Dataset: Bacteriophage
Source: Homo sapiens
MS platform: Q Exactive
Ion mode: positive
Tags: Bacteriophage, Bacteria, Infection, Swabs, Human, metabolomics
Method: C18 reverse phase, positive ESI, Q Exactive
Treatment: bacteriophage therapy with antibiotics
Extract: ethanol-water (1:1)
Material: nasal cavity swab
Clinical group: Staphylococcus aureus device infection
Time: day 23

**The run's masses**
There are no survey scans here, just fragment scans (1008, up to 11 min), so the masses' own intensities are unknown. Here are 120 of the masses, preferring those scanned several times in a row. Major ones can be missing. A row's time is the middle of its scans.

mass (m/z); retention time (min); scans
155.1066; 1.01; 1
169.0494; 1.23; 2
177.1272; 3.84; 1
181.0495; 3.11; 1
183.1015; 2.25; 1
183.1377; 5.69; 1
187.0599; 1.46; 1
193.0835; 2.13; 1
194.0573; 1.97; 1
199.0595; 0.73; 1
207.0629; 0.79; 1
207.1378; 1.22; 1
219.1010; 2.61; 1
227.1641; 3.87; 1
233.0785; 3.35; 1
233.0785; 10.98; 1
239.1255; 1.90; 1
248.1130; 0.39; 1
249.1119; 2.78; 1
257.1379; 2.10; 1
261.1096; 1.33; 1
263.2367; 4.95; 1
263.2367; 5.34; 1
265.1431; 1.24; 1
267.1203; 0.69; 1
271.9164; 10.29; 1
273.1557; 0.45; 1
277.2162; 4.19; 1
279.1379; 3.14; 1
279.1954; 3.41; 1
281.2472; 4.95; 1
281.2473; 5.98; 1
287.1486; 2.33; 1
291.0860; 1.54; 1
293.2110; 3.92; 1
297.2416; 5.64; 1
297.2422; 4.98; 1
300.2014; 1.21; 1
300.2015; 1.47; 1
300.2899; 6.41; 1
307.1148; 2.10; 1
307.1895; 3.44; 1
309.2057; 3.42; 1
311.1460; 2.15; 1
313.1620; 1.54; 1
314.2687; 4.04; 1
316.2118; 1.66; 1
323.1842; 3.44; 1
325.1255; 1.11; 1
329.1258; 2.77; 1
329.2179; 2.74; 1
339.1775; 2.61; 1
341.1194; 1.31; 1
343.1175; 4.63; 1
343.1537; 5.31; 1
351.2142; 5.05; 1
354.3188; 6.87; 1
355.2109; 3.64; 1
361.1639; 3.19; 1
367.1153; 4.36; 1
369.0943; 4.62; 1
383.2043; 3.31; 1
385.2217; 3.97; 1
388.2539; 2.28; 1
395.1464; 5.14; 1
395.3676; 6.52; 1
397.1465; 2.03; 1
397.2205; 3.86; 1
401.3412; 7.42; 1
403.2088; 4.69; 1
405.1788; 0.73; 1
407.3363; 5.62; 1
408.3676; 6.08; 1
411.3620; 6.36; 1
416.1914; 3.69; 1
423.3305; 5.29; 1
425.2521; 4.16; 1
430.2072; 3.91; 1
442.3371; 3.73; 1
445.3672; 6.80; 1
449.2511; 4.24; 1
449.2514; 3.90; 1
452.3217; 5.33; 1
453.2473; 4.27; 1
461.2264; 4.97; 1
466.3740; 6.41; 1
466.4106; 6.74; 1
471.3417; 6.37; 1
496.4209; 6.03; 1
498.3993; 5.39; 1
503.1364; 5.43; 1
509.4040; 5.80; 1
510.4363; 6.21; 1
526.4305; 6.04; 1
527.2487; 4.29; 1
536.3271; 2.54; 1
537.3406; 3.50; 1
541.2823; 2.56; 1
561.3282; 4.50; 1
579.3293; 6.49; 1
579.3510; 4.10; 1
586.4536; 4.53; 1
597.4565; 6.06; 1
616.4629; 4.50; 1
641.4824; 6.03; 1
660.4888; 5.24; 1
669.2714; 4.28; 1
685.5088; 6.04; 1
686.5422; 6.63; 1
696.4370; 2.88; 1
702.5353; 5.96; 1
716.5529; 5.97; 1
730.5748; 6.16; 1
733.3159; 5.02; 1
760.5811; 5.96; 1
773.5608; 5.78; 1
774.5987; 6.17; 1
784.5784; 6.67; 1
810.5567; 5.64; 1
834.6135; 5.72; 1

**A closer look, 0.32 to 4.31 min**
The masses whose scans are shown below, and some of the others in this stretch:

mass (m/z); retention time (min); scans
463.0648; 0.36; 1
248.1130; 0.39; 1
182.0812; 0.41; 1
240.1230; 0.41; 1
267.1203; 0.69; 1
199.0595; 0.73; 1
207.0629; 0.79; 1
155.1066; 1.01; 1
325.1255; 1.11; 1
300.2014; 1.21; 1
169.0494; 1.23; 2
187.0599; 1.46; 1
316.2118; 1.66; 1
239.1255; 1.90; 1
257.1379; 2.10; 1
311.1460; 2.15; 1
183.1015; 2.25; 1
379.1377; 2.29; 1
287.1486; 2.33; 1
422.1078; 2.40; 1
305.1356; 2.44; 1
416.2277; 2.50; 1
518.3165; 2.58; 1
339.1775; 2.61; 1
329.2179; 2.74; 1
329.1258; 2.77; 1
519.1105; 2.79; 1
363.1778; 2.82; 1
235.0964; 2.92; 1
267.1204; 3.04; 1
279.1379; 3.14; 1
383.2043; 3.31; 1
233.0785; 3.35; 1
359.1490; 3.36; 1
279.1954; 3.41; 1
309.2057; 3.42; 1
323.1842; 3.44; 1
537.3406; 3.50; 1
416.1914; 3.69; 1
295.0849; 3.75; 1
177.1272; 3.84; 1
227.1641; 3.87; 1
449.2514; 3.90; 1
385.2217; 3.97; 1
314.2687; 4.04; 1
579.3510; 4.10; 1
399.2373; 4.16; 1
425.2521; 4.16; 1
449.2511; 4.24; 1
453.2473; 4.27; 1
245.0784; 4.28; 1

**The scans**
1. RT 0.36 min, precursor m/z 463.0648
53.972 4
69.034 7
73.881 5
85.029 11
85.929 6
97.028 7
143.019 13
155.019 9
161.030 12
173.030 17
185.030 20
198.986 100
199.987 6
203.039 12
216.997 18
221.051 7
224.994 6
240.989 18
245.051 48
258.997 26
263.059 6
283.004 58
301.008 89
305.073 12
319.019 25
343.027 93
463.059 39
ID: Small ions: 97.028 C5H5O2+, 85.029 C4H5O2+, 69.034 C4H5O+. No confident formula. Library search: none.

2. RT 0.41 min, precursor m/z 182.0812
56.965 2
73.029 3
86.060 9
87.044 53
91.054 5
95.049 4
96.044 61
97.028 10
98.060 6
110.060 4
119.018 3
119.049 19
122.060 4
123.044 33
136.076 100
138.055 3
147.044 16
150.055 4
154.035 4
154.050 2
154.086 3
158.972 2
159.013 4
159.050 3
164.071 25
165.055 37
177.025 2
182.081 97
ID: Composition C9H12NO3+; not identified further.
Assigned peaks: m/z 86.060 C4H8NO+ (C5H4O2 lost); m/z 87.044 C4H7O2+ (C5H5NO lost); m/z 91.054 C7H7+ (C2H5NO3 lost); m/z 96.044 C5H6NO+ (C4H6O2 lost); m/z 97.028 C5H5O2+ (C4H7NO lost); m/z 98.060 C5H8NO+ (C4H4O2 lost); m/z 119.049 C8H7O+ (CH5NO2 lost); m/z 123.044 C7H7O2+ (C2H5NO lost); m/z 136.076 C8H10NO+ (CH2O2 lost); m/z 147.044 C9H7O2+ (H2O + NH3 lost); m/z 164.071 C9H10NO2+ (H2O lost); m/z 165.055 C9H9O3+ (NH3 lost); m/z 182.081 C9H12NO3+ (precursor)

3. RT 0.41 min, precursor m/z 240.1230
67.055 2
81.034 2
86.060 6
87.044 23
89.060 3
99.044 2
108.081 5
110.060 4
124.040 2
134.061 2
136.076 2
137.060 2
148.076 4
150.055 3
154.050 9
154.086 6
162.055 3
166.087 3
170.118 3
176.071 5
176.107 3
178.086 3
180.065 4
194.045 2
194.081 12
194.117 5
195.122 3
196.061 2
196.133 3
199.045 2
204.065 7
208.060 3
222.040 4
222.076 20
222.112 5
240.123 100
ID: Ion C12H18NO4+, likely [M+H]+ of C12H17NO4; structure open.
Assigned peaks: m/z 67.055 C5H7+; m/z 81.034 C5H5O+; m/z 86.060 C4H8NO+; m/z 87.044 C4H7O2+; m/z 89.060 C4H9O2+; m/z 99.044 C5H7O2+; m/z 108.081 C7H10N+; m/z 110.060 C6H8NO+; m/z 124.040 C6H6NO2+; m/z 134.061 C8H8NO+; m/z 136.076 C8H10NO+; m/z 137.060 C8H9O2+; m/z 148.076 C9H10NO+ (C3H8O3 lost); m/z 150.055 C8H8NO2+ (C4H10O2 lost); m/z 154.050 C7H8NO3+ (C5H10O lost); m/z 154.086 C8H12NO2+ (C4H6O2 lost); m/z 162.055 C9H8NO2+; m/z 166.087 C9H12NO2+ (C3H6O2 lost); m/z 170.118 C9H16NO2+ (C3H2O2 lost); m/z 176.071 C10H10NO2+; m/z 176.107 C11H14NO+ (CH2O2 + H2O lost); m/z 178.086 C10H12NO2+ (C2H6O2 lost); m/z 180.065 C9H10NO3+ (C3H8O lost); m/z 194.081 C10H12NO3+ (C2H6O lost); m/z 194.117 C11H16NO2+ (CH2O2 lost); m/z 196.061 C9H10NO4+ (C3H8 lost); m/z 196.133 C11H18NO2+ (CO2 lost); m/z 222.112 C12H16NO3+ (H2O lost); m/z 240.123 C12H18NO4+ (precursor)

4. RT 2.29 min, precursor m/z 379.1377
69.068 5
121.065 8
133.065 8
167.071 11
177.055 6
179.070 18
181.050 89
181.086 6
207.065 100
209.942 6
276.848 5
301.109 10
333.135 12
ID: Ion C19H23O8+, likely [M+H]+ of C19H22O8; structure open.
Assigned peaks: m/z 121.065 C8H9O+; m/z 133.065 C9H9O+; m/z 167.071 C9H11O3+; m/z 177.055 C10H9O3+; m/z 179.070 C10H11O3+; m/z 181.050 C9H9O4+; m/z 181.086 C10H13O3+; m/z 207.065 C11H11O4+
Ranked candidates for C19H22O8 [M+H]+: 9% COc1cc(C(=O)C(CO)c2cc(OC)c(O)c(OC)c2)cc(OC)c1O; 7% COc1cc(C(=O)C(CO)Oc2c(OC)cccc2OC)cc(OC)c1O; 84% none of these

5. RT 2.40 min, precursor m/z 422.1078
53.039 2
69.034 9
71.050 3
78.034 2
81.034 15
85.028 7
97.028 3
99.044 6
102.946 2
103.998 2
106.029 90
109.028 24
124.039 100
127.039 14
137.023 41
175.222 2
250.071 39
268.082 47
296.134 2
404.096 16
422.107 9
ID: Composition C19H20NO10+; not identified further.
Assigned peaks: m/z 69.034 C4H5O+; m/z 81.034 C5H5O+; m/z 85.028 C4H5O2+; m/z 99.044 C5H7O2+; m/z 106.029 C6H4NO+; m/z 109.028 C6H5O2+; m/z 124.039 C6H6NO2+; m/z 127.039 C6H7O3+; m/z 137.023 C7H5O3+; m/z 250.071 C12H12NO5+; m/z 268.082 C12H14NO6+; m/z 422.107 C19H20NO10+ (precursor)

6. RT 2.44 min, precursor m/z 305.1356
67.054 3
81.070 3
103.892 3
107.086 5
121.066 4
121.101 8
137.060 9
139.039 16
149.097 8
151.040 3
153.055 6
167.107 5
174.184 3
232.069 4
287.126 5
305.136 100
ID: Ion C15H22NaO5+, likely [M+Na]+ of C15H22O5; structure open.
Assigned peaks: m/z 67.054 C5H7+; m/z 81.070 C6H9+; m/z 107.086 C8H11+; m/z 121.101 C9H13+; m/z 137.060 C8H9O2+; m/z 139.039 C7H7O3+; m/z 149.097 C10H13O+; m/z 151.040 C8H7O3+; m/z 153.055 C8H9O3+; m/z 167.107 C10H15O2+; m/z 305.136 C15H22NaO5+ (precursor)
Ranked candidates for C15H22O5 [M+Na]+: 31% Octyl gallate, CCCCCCCCOC(=O)c1cc(O)c(O)c(O)c1; 4% 3,4-dimethyl-5-carboxypropyl-2-furanpentanoic acid, Cc1c(CCCCC(=O)O)oc(CCCC(=O)O)c1C; 3% 3,4-dimethyl-5-carboxyethyl-2-furanhexanoic acid, Cc1c(CCCCCC(=O)O)oc(CCC(=O)O)c1C; 62% none of these

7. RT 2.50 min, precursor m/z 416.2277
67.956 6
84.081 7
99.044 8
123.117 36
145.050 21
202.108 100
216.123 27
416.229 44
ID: Ion C20H34NO8+, likely [M+H]+ of C20H33NO8; structure open.
Assigned peaks: m/z 84.081 C5H10N+; m/z 99.044 C5H7O2+; m/z 123.117 C9H15+; m/z 145.050 C6H9O4+; m/z 202.108 C9H16NO4+; m/z 216.123 C10H18NO4+; m/z 416.229 C20H34NO8+ (precursor)
Ranked candidates for C20H33NO8 [M+H]+: 21% COC(=O)CCC(=O)OC1CC(C)(C)N(CCOC(=O)CCC(=O)O)C(C)(C)C1 (in silico); 79% none of these

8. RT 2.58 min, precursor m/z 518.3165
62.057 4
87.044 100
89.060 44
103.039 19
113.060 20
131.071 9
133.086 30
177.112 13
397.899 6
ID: Ion C22H48NO12+, likely [M+NH4]+ of C22H44O12; structure open.
Assigned peaks: m/z 87.044 C4H7O2+; m/z 89.060 C4H9O2+; m/z 103.039 C4H7O3+; m/z 113.060 C6H9O2+; m/z 131.071 C6H11O3+; m/z 133.086 C6H13O3+; m/z 177.112 C8H17O4+
Ranked candidates for C22H44O12 [M+NH4]+: 21% CC(=O)OCCOCCOCCOCCOCCOCCOCCOCCOCCOCCO (in silico); 3% COC(=O)CCOCCOCCOCCOCCOCCOCCOCCOCCOCCO; 76% none of these

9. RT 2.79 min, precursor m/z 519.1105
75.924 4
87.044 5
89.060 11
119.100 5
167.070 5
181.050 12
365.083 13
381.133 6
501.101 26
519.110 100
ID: Composition C22H24NaO13+; not identified further.
Assigned peaks: m/z 87.044 C4H7O2+; m/z 89.060 C4H9O2+; m/z 167.070 C9H11O3+; m/z 181.050 C9H9O4+; m/z 501.101 C22H22NaO12+ (H2O lost); m/z 519.110 C22H24NaO13+ (precursor)
Ranked candidates for C22H24O13 [M+Na]+: 12% COc1cc(C(=O)OCC2OC(Oc3ccc(O)c(C(=O)O)c3)C(O)C(O)C2O)cc(OC)c1O; 4% COc1cc(C(=O)OCC2OC(Oc3cc(C(=O)O)ccc3O)C(O)C(O)C2O)cc(OC)c1O; 84% none of these

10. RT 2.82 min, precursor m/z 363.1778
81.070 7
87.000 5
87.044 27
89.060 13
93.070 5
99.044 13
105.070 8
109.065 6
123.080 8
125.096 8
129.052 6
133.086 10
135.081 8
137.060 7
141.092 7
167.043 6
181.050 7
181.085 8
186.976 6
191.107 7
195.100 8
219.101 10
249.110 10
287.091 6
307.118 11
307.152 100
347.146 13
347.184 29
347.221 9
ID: Tentative composition C18H28NaO6+.
Assigned peaks: m/z 81.070 C6H9+; m/z 87.044 C4H7O2+; m/z 89.060 C4H9O2+; m/z 93.070 C7H9+; m/z 99.044 C5H7O2+; m/z 105.070 C8H9+; m/z 109.065 C7H9O+; m/z 123.080 C8H11O+; m/z 125.096 C8H13O+; m/z 129.052 C4H10NaO3+; m/z 133.086 C6H13O3+; m/z 135.081 C9H11O+; m/z 137.060 C8H9O2+; m/z 141.092 C8H13O2+; m/z 181.050 C9H9O4+; m/z 191.107 C12H15O2+; m/z 195.100 C9H16NaO3+; m/z 219.101 C13H15O3+; m/z 249.110 C12H18NaO4+; m/z 307.152 C15H24NaO5+ (C3H4O lost); m/z 347.146 C17H24NaO6+ (CH4 lost)

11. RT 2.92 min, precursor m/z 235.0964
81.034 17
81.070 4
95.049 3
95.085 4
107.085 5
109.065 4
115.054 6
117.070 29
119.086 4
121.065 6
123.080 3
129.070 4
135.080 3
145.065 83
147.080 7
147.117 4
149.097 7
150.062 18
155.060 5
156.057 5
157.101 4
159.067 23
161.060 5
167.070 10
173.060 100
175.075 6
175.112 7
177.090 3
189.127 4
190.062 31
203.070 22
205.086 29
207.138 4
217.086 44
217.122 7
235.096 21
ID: Composition C13H15O4+; not identified further.
Assigned peaks: m/z 81.034 C5H5O+; m/z 107.085 C8H11+; m/z 115.054 C9H7+; m/z 117.070 C9H9+; m/z 119.086 C9H11+; m/z 121.065 C8H9O+; m/z 145.065 C10H9O+ (C3H6O3 lost); m/z 147.080 C10H11O+ (C3H4O3 lost); m/z 147.117 C11H15+ (C2O4 lost); m/z 149.097 C10H13O+ (C3H2O3 lost); m/z 157.101 C12H13+ (CH2O4 lost); m/z 161.060 C10H9O2+ (C3H6O2 lost); m/z 167.070 C9H11O3+ (C4H4O lost); m/z 173.060 C11H9O2+ (C2H6O2 lost); m/z 175.075 C11H11O2+ (C2H4O2 lost); m/z 190.062 C11H10O3+•; m/z 203.070 C12H11O3+ (CH4O lost); m/z 205.086 C12H13O3+ (CH2O lost); m/z 217.086 C13H13O3+ (H2O lost); m/z 235.096 C13H15O4+ (precursor)

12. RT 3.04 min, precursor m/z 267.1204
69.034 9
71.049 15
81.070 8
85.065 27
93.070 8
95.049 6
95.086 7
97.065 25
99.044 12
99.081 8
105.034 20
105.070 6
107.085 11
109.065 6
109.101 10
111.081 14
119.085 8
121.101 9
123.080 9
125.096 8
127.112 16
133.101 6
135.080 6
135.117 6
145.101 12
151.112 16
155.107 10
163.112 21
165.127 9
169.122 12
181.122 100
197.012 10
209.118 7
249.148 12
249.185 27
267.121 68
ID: Composition C12H20NaO5+; not identified further. Another ion of the same compound would help confirm this.
Assigned peaks: m/z 69.034 C4H5O+; m/z 71.049 C4H7O+; m/z 81.070 C6H9+; m/z 85.065 C5H9O+; m/z 93.070 C7H9+; m/z 95.049 C6H7O+; m/z 95.086 C7H11+; m/z 97.065 C6H9O+; m/z 99.044 C5H7O2+; m/z 99.081 C6H11O+; m/z 105.034 C7H5O+; m/z 105.070 C8H9+; m/z 107.085 C8H11+; m/z 109.065 C7H9O+; m/z 109.101 C8H13+; m/z 111.081 C7H11O+; m/z 119.085 C9H11+; m/z 121.101 C9H13+; m/z 123.080 C8H11O+; m/z 125.096 C8H13O+; m/z 127.112 C8H15O+; m/z 133.101 C10H13+; m/z 135.080 C9H11O+; m/z 135.117 C10H15+; m/z 145.101 C11H13+; m/z 151.112 C10H15O+; m/z 155.107 C9H15O2+; m/z 163.112 C11H15O+; m/z 165.127 C11H17O+; m/z 169.122 C10H17O2+ (C2H3NaO3 lost); m/z 181.122 C11H17O2+ (CH3NaO3 lost); m/z 209.118 C12H17O3+; m/z 267.121 C12H20NaO5+ (precursor)

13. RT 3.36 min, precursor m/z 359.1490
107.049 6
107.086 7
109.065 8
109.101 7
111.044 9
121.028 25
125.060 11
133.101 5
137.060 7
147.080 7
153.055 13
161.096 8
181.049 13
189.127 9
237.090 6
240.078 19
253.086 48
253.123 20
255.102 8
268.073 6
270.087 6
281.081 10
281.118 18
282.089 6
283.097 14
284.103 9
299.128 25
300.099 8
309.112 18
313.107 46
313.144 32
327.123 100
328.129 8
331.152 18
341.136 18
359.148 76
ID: Ion C20H23O6+, likely [M+H]+ of C20H22O6; structure open. Class: 2-arylbenzofuran flavonoids.
Assigned peaks: m/z 107.049 C7H7O+; m/z 107.086 C8H11+; m/z 109.065 C7H9O+; m/z 109.101 C8H13+; m/z 111.044 C6H7O2+; m/z 121.028 C7H5O2+; m/z 125.060 C7H9O2+; m/z 133.101 C10H13+; m/z 137.060 C8H9O2+; m/z 147.080 C10H11O+; m/z 153.055 C8H9O3+; m/z 161.096 C11H13O+; m/z 181.049 C9H9O4+; m/z 189.127 C13H17O+; m/z 237.090 C16H13O2+; m/z 240.078 C15H12O3+•; m/z 253.086 C16H13O3+; m/z 253.123 C17H17O2+; m/z 255.102 C16H15O3+; m/z 281.081 C17H13O4+; m/z 281.118 C18H17O3+ (C2H6O3 lost); m/z 283.097 C17H15O4+ (C3H8O2 lost); m/z 299.128 C18H19O4+ (C2H4O2 lost); m/z 309.112 C19H17O4+; m/z 313.107 C18H17O5+ (C2H6O lost); m/z 313.144 C19H21O4+ (CH2O2 lost); m/z 327.123 C19H19O5+ (CH4O lost); m/z 359.148 C20H23O6+ (precursor)
Ranked candidates for C20H22O6 [M+H]+: 49% COc1cc(-c2cc3cc(CCCO)cc(OC)c3o2)cc(OC)c1O; 51% none of these

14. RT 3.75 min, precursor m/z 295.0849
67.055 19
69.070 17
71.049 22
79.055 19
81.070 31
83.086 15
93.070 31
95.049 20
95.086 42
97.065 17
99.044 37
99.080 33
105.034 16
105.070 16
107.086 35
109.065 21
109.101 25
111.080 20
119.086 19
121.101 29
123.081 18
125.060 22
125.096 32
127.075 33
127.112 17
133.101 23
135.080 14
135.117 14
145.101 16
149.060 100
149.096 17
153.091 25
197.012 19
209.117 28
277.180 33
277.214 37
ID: Small ions: 149.096 C10H13O+, 145.101 C11H13+, 135.117 C10H15+, 135.080 C9H11O+, 133.101 C10H13+, 127.112 C8H15O+, 127.075 C7H11O2+, 125.096 C8H13O+, 125.060 C7H9O2+, 123.081 C8H11O+, 121.101 C9H13+, 119.086 C9H11+, 111.080 C7H11O+, 109.101 C8H13+, 109.065 C7H9O+, 107.086 C8H11+, 105.070 C8H9+, 99.080 C6H11O+, 99.044 C5H7O2+, 97.065 C6H9O+, 95.086 C7H11+, 95.049 C6H7O+, 93.070 C7H9+, 83.086 C6H11+, 81.070 C6H9+, 79.055 C6H7+, 71.049 C4H7O+, 69.070 C5H9+, 67.055 C5H7+. Ranked ion formulas (unconfirmed): C11H19O7S+, score 0.12. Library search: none.

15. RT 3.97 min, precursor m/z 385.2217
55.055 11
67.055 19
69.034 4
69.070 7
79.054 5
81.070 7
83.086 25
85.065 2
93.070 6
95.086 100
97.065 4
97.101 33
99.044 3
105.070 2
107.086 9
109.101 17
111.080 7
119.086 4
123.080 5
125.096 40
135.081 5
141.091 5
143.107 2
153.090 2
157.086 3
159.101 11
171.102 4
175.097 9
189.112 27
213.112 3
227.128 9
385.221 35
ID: Formula only (level 4): ion C20H33O7+; adduct uncertain.
Assigned peaks: m/z 55.055 C4H7+; m/z 67.055 C5H7+; m/z 69.070 C5H9+; m/z 79.054 C6H7+; m/z 81.070 C6H9+; m/z 83.086 C6H11+; m/z 93.070 C7H9+; m/z 95.086 C7H11+; m/z 97.065 C6H9O+; m/z 97.101 C7H13+; m/z 107.086 C8H11+; m/z 109.101 C8H13+; m/z 111.080 C7H11O+; m/z 123.080 C8H11O+; m/z 125.096 C8H13O+; m/z 135.081 C9H11O+; m/z 141.091 C8H13O2+; m/z 159.101 C8H15O3+; m/z 175.097 C8H15O4+; m/z 189.112 C9H17O4+; m/z 227.128 C12H19O4+; m/z 385.221 C20H33O7+ (precursor)

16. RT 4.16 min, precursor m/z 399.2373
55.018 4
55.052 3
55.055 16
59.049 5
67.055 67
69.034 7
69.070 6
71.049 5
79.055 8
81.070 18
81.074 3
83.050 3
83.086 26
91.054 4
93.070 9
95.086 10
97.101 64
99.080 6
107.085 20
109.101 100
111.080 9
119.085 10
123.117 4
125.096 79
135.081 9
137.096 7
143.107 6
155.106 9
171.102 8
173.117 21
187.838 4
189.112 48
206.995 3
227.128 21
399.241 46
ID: Composition C21H35O7+; not identified further.
Assigned peaks: m/z 55.018 C3H3O+; m/z 55.055 C4H7+; m/z 59.049 C3H7O+; m/z 67.055 C5H7+; m/z 69.034 C4H5O+; m/z 69.070 C5H9+; m/z 71.049 C4H7O+; m/z 79.055 C6H7+; m/z 81.070 C6H9+; m/z 83.086 C6H11+; m/z 93.070 C7H9+; m/z 95.086 C7H11+; m/z 97.101 C7H13+; m/z 99.080 C6H11O+; m/z 107.085 C8H11+; m/z 109.101 C8H13+; m/z 111.080 C7H11O+; m/z 119.085 C9H11+; m/z 125.096 C8H13O+; m/z 135.081 C9H11O+; m/z 137.096 C9H13O+; m/z 143.107 C8H15O2+; m/z 155.106 C9H15O2+; m/z 171.102 C9H15O3+; m/z 173.117 C9H17O3+; m/z 189.112 C9H17O4+; m/z 227.128 C12H19O4+; m/z 399.241 C21H35O7+ (precursor)

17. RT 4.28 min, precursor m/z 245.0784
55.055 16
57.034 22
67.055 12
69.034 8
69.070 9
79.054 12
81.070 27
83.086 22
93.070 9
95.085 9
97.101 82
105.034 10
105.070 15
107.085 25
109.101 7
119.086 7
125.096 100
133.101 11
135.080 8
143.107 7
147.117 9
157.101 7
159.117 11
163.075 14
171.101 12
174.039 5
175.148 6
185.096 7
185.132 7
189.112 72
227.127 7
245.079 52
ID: Small ions: 157.101 C12H13+, 135.080 C9H11O+, 133.101 C10H13+, 125.096 C8H13O+, 119.086 C9H11+, 109.101 C8H13+, 107.085 C8H11+, 105.070 C8H9+, 95.085 C7H11+, 93.070 C7H9+, 83.086 C6H11+, 81.070 C6H9+, 79.054 C6H7+, 69.070 C5H9+, 69.034 C4H5O+, 67.055 C5H7+, 57.034 C3H5O+, 55.055 C4H7+. No confident formula. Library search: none.

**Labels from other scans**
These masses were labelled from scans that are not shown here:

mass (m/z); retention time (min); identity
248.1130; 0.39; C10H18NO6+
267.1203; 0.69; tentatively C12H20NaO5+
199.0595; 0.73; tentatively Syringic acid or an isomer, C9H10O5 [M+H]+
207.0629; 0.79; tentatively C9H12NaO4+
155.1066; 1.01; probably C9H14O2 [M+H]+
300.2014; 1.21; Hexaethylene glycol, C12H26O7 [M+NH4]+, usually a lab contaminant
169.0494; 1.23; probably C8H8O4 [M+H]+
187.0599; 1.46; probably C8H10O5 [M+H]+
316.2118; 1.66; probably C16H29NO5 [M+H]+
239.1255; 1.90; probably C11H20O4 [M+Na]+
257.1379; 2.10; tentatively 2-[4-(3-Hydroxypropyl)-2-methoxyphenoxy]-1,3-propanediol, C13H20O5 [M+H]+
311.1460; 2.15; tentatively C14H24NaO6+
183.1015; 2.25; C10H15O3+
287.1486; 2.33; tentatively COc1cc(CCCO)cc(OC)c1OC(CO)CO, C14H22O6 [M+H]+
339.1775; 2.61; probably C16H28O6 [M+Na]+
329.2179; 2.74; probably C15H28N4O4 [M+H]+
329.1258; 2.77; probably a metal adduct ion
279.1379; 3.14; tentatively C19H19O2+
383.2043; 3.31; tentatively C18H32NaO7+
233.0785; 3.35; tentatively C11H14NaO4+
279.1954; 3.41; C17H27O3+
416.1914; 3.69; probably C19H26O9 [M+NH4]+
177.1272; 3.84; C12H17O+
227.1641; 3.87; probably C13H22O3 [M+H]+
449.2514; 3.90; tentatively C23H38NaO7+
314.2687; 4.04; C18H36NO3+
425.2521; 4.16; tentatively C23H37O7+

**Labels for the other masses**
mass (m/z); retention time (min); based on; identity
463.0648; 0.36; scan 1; unknown
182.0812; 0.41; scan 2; C9H12NO3+
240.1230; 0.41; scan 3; probably C12H17NO4 [M+H]+
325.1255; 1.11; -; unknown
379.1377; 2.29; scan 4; probably C19H22O8 [M+H]+
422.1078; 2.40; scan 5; C19H20NO10+
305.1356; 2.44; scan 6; probably C15H22O5 [M+Na]+
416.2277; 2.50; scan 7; probably C20H33NO8 [M+H]+
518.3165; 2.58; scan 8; probably C22H44O12 [M+NH4]+
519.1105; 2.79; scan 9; C22H24NaO13+
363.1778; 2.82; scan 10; tentatively C18H28NaO6+
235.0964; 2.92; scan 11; C13H15O4+
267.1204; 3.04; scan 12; probably C12H20NaO5+
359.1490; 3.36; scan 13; probably C20H22O6 [M+H]+
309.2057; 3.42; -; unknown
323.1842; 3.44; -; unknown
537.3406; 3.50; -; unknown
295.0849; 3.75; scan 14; unknown
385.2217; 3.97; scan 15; C20H33O7+
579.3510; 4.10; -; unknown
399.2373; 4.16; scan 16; C21H35O7+
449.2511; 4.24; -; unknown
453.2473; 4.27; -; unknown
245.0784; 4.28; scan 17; unknown